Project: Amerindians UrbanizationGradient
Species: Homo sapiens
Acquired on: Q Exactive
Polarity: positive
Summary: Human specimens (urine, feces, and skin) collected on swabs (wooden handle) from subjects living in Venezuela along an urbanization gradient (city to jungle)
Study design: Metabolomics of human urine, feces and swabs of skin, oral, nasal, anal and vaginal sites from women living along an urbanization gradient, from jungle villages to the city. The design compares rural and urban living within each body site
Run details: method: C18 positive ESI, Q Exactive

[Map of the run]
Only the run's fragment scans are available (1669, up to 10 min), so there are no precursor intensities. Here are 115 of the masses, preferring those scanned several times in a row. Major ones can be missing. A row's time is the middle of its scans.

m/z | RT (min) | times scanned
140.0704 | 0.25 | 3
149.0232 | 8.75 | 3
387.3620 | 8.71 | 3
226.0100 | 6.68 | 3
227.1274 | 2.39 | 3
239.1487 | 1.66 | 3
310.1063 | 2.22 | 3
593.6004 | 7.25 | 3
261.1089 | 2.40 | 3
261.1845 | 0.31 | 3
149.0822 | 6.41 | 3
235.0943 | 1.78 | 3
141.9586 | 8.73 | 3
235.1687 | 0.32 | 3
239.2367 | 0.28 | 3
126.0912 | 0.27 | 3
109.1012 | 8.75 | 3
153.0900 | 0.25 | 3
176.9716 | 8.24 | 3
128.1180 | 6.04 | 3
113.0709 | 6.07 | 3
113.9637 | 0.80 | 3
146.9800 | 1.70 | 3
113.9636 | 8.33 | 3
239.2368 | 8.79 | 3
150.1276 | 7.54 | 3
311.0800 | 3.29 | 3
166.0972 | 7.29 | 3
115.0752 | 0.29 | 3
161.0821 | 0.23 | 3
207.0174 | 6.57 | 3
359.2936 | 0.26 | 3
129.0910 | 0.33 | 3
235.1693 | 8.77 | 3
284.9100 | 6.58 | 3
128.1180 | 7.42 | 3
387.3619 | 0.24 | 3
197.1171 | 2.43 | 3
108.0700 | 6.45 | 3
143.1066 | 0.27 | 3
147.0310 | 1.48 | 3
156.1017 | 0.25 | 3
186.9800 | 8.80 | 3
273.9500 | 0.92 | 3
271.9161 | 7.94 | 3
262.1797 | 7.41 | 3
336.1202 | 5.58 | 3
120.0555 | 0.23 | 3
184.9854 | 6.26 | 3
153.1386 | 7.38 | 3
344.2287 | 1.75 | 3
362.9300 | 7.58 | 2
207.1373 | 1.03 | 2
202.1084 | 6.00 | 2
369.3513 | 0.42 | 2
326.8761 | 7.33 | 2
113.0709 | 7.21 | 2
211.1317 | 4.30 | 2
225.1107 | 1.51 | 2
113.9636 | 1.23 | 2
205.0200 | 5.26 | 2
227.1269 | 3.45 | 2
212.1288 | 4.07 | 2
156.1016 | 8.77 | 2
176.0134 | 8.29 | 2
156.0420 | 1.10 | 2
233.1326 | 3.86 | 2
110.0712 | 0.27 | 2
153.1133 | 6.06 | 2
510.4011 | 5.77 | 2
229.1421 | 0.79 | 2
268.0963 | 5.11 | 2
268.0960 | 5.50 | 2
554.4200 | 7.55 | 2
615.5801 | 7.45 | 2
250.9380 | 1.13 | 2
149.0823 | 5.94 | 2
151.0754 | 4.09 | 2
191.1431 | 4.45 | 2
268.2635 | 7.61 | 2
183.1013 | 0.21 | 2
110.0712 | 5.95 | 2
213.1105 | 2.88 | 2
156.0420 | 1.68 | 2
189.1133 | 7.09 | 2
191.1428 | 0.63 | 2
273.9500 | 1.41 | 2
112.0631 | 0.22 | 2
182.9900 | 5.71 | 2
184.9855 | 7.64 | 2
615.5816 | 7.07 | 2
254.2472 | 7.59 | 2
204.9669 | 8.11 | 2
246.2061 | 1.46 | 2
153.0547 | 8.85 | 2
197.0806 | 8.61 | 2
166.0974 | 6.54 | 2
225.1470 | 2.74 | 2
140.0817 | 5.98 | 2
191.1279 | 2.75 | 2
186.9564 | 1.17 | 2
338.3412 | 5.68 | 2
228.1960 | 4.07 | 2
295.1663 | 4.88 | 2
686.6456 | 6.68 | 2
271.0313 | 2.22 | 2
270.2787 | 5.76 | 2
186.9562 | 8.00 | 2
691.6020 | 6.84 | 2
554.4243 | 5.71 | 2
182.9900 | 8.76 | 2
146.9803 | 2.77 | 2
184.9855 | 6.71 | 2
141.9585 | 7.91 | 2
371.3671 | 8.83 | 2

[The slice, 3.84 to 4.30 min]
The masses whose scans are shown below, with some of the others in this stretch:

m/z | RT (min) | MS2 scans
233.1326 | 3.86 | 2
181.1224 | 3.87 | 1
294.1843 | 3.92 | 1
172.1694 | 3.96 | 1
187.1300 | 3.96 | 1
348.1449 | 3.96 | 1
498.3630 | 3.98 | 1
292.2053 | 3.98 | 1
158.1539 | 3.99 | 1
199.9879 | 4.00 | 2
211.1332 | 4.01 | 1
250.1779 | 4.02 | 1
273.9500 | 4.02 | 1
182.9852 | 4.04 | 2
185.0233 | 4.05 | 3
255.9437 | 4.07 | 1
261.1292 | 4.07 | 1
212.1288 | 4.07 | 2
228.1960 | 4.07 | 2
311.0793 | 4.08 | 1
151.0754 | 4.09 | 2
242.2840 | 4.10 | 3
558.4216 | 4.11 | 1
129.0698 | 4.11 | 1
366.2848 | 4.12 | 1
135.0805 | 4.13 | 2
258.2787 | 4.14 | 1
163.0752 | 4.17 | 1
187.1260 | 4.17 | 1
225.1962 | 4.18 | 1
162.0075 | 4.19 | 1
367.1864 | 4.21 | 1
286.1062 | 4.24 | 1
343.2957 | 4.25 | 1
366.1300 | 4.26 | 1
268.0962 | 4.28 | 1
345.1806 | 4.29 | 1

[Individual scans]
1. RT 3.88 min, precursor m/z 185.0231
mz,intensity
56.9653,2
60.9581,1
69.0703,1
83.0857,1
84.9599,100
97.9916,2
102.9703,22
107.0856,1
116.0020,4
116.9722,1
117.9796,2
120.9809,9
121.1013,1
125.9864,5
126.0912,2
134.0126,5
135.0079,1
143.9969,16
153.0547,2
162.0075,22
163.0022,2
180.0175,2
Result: Reads as calcium adduct ion (CaC5H9N2O3+).

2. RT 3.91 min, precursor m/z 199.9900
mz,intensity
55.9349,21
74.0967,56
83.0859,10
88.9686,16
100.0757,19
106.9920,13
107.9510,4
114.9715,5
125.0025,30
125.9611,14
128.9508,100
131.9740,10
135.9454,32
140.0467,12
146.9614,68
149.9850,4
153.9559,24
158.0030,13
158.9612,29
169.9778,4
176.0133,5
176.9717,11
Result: Likely inorganic or metal-containing ion.

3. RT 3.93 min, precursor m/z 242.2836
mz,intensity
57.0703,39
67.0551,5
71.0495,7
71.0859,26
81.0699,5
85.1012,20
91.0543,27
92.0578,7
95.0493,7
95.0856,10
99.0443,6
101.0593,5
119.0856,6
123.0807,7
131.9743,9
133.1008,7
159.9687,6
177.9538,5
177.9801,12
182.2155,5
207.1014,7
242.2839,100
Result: Ion formula C16H36N+; adduct and structure open.

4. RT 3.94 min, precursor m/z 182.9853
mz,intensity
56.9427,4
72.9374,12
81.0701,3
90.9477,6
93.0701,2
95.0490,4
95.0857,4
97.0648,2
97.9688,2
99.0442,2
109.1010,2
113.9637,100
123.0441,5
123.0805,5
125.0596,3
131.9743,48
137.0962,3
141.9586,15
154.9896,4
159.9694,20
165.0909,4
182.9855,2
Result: Likely inorganic or metal-containing ion.

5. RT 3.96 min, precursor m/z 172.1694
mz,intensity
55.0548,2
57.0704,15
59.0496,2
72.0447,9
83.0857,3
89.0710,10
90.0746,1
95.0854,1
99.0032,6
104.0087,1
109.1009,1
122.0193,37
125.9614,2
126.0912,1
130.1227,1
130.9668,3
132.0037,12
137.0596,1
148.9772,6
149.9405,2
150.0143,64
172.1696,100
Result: Likely formula C10H21NO ([M+H]+, ion C10H22NO+).

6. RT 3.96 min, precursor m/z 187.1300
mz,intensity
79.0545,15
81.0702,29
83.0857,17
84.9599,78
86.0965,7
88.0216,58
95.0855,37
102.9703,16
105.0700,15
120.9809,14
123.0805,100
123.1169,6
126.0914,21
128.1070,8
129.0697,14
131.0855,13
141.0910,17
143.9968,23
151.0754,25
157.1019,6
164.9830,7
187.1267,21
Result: No confident formula. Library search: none.

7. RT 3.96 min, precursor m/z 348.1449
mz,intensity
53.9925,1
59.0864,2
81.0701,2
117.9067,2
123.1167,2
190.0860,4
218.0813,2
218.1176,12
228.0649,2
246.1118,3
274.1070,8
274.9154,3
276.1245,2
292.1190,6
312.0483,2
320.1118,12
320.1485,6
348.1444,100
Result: Fragments with one fitting formula: 123.1167 C9H15+, 81.0701 C6H9+, 59.0864 C4H11+. Formula candidates: C18H22NO6+, score 0.49. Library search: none.

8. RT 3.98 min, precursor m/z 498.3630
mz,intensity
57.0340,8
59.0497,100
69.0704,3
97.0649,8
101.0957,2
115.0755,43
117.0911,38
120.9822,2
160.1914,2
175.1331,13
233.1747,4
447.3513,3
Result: Likely formula C24H48O9 ([M+NH4]+, ion C24H52NO9+). Likely class: Organooxygen compounds.
Annotated peaks: 57.0340 = C3H5O+ | 59.0497 = C3H7O+ | 97.0649 = C6H9O+ | 115.0755 = C6H11O2+ | 117.0911 = C6H13O2+ | 175.1331 = C9H19O3+ | 233.1747 = C12H25O4+

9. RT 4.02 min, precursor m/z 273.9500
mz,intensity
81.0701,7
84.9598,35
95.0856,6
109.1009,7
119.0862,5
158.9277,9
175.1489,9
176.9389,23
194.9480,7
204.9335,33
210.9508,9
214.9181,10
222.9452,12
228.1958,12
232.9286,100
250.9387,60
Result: Likely inorganic or metal-containing ion.

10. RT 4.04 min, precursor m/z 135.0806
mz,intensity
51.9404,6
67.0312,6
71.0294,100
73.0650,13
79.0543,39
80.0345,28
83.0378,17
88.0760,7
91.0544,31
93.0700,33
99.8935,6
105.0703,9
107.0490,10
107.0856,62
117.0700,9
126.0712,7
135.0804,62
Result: Ion formula C9H11O+; adduct and structure open.
Possible structures for C9H10O [M+H]+ (probability): 9% Cinnamic alcohol, OCC=Cc1ccccc1 | 5% 2-Phenylpropanal, CC(C=O)c1ccccc1 | 86% none of these
Annotated peaks: 79.0543 = C6H7+ (C3H4O lost) | 91.0544 = C7H7+ (C2H4O lost) | 93.0700 = C7H9+ (C2H2O lost) | 105.0703 = C8H9+ (CH2O lost) | 107.0490 = C7H7O+ (C2H4 lost) | 107.0856 = C8H11+ (CO lost) | 117.0700 = C9H9+ (H2O lost) | 135.0804 = C9H11O+ precursor

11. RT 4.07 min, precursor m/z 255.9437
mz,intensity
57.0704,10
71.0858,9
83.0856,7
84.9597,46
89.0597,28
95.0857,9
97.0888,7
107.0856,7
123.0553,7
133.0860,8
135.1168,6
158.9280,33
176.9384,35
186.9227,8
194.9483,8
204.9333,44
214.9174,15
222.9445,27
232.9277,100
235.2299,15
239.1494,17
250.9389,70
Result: Likely inorganic or metal-containing ion.

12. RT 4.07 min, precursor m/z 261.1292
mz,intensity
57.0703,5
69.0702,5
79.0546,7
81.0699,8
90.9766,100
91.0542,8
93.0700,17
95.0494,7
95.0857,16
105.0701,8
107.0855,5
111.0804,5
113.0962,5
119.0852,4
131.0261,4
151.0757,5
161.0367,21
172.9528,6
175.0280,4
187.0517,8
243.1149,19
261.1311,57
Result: Ion formula probably C10H22NaO6+. This ion alone may not settle the call.

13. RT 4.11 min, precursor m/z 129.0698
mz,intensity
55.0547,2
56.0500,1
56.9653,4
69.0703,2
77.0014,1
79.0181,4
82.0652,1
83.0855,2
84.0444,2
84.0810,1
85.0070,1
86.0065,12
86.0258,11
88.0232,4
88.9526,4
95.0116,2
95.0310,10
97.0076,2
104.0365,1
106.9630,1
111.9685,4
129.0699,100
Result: Ion formula probably C10H9+.

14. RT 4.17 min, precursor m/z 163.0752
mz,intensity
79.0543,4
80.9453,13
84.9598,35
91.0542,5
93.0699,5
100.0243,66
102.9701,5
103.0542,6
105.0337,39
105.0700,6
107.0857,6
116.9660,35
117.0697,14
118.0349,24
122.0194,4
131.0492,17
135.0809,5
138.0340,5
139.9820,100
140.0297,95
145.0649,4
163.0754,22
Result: Ion formula probably C10H11O2+. Some main peaks are unassigned, so the spectrum may be mixed.

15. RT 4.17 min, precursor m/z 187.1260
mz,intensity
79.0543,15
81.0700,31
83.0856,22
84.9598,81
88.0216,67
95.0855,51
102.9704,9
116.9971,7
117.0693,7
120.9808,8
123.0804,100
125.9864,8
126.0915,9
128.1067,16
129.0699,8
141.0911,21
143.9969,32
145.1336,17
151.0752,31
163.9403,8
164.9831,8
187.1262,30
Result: Ion formula probably C9H19N2S+. The call may need more than this one scan. Some main peaks are unassigned, so the spectrum may be mixed.

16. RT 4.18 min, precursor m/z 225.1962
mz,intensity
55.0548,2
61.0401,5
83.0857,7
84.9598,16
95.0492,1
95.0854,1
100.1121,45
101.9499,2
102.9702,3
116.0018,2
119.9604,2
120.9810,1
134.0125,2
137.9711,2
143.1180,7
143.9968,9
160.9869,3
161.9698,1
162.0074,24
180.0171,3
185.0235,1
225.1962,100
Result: Best structure, with high confidence: Dicyclohexylurea, O=C(NC1CCCCC1)NC1CCCCC1 (C13H24N2O, [M+H]+). Likely class: Organic carbonic acids and derivatives.
Possible structures for C13H24N2O [M+H]+ (probability): 92% Dicyclohexylurea, O=C(NC1CCCCC1)NC1CCCCC1 | 8% none of these
Annotated peaks: 55.0548 = C4H7+ | 83.0857 = C6H11+ (piece *C1CCCCC1) | 100.1121 = C6H14N+ (piece *NC1CCCCC1) | 143.1180 = C7H15N2O+ (piece *NC(=O)NC1CCCCC1) | 225.1962 = C13H25N2O+ precursor

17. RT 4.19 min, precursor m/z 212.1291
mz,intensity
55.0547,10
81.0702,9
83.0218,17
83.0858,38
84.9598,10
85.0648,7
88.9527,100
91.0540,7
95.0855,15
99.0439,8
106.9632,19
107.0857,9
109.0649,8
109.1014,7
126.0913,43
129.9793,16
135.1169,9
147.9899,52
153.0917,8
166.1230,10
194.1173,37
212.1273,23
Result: Ion formula probably C11H18NO3+. Some main peaks are unassigned, so the spectrum may be mixed.

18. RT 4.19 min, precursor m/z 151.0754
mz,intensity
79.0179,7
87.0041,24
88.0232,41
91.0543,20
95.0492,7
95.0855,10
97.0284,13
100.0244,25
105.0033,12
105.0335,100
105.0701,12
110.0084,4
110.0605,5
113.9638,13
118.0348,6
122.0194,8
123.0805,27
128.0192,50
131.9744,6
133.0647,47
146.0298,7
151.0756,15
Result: Likely formula C9H10O2 ([M+H]+, ion C9H11O2+).
Possible structures for C9H10O2 [M+H]+ (probability): 13% Hydrocinnamic acid, O=C(O)CCc1ccccc1 | 11% Phenylacetylcarbinol, CC(=O)C(O)c1ccccc1 | 4% Benzyl acetate, CC(=O)OCc1ccccc1 | 72% none of these
Annotated peaks: 79.0179 = C5H3O+ (C4H8O lost) | 91.0543 = C7H7+ (C2H4O2 lost) | 95.0492 = C6H7O+ (C3H4O lost) | 95.0855 = C7H11+ (C2O2 lost) | 97.0284 = C5H5O2+ (C4H6 lost) | 105.0335 = C7H5O+ (C2H6O lost) | 105.0701 = C8H9+ (CH2O2 lost) | 123.0805 = C8H11O+ (CO lost) | 133.0647 = C9H9O+ (H2O lost) | 151.0756 = C9H11O2+ precursor

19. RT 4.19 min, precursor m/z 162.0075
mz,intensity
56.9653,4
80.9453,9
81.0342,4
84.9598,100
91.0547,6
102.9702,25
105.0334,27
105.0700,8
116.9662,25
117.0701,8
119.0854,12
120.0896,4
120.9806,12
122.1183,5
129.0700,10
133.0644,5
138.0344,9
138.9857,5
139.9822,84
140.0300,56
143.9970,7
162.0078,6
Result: Likely inorganic or metal-containing ion.

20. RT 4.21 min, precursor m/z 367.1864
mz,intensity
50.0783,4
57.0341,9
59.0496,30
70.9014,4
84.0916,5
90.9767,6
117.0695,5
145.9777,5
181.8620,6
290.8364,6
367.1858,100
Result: Ion formula probably C18H27N2O6+.
Possible structures for C18H26N2O6 [M+H]+ (probability): 14% CCOC(=O)CC(=O)C(C)N=Nc1ccccc1OCCOC(C)OC | 3% CCOC(=O)C(C)C(=O)CN=Nc1ccc(OCCOCCOC)cc1 | 83% none of these
Annotated peaks: 57.0341 = C3H5O+ | 59.0496 = C3H7O+ | 117.0695 = C9H9+ | 367.1858 = C18H27N2O6+ precursor

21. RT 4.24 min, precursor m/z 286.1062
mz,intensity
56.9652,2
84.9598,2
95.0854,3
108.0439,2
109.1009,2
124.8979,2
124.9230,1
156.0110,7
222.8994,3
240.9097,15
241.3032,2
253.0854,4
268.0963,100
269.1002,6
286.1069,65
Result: Likely Coumarin 343, O=C(O)c1cc2cc3c4c(c2oc1=O)CCCN4CCC3 (C16H15NO4, [M+H]+). Likely class: Coumarins and derivatives.
Possible structures for C16H15NO4 [M+H]+ (probability): 75% Coumarin 343, O=C(O)c1cc2cc3c4c(c2oc1=O)CCCN4CCC3 | 25% none of these
Annotated peaks: 268.0963 = C16H14NO3+ (H2O lost) | 286.1069 = C16H16NO4+ precursor

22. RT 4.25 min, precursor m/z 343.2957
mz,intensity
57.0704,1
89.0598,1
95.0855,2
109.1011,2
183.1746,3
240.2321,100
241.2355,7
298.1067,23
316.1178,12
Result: Ion formula C19H39N2O3+; adduct and structure open. Likely class: Carboxylic acids and derivatives.
Annotated peaks: 240.2321 = C15H30NO+

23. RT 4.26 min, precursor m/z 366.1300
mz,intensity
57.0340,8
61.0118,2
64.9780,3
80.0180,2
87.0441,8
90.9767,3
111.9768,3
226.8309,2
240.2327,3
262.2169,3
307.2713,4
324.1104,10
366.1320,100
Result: Fragments with one fitting formula: 87.0441 C4H7O2+, 57.0340 C3H5O+. Formula candidates: C17H24N3O2S2+, score 0.13. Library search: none.

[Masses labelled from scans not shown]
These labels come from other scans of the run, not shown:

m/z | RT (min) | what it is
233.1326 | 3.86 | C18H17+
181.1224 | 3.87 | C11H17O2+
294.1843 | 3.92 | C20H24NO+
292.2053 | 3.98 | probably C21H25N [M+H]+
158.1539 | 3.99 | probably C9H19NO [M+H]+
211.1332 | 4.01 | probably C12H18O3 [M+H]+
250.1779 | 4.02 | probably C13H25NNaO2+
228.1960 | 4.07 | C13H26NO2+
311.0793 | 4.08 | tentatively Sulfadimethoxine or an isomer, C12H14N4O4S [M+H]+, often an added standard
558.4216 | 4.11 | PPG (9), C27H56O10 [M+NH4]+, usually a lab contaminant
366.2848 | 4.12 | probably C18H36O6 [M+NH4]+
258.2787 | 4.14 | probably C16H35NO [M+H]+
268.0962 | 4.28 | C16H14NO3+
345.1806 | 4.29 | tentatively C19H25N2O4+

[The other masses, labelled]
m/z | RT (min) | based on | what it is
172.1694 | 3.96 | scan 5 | probably C10H21NO [M+H]+
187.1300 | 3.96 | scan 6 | not assigned
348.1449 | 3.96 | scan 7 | not assigned
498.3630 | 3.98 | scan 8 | probably C24H48O9 [M+NH4]+
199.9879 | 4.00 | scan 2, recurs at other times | probably an inorganic or metal-containing ion (perhaps background, or a peak's tail)
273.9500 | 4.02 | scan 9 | probably an inorganic or metal-containing ion
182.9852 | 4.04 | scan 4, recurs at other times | probably an inorganic or metal-containing ion (perhaps background, or a peak's tail)
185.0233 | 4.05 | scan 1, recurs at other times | probably a calcium adduct ion (perhaps background, or a peak's tail)
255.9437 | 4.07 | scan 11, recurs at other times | probably an inorganic or metal-containing ion (perhaps background, or a peak's tail)
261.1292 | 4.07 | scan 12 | tentatively C10H22NaO6+
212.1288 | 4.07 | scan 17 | tentatively C11H18NO3+ (the spectrum may be mixed)
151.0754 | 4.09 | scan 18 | probably C9H10O2 [M+H]+
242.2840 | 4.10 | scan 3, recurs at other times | probably C16H36N+ (perhaps background, or a peak's tail)
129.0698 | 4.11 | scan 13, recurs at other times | tentatively C10H9+ (perhaps background, or a peak's tail)
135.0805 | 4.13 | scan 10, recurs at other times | C9H11O+ (perhaps background, or a peak's tail)
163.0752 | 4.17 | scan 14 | tentatively C10H11O2+ (the spectrum may be mixed)
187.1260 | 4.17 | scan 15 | tentatively C9H19N2S+ (the spectrum may be mixed)
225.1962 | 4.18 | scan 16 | Dicyclohexylurea, C13H24N2O [M+H]+, usually a lab contaminant
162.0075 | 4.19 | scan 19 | probably an inorganic or metal-containing ion
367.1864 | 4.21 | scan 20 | tentatively C18H27N2O6+
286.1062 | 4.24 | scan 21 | likely Coumarin 343, C16H15NO4 [M+H]+, usually a lab contaminant
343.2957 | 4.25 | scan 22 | C19H39N2O3+
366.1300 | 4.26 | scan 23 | not assigned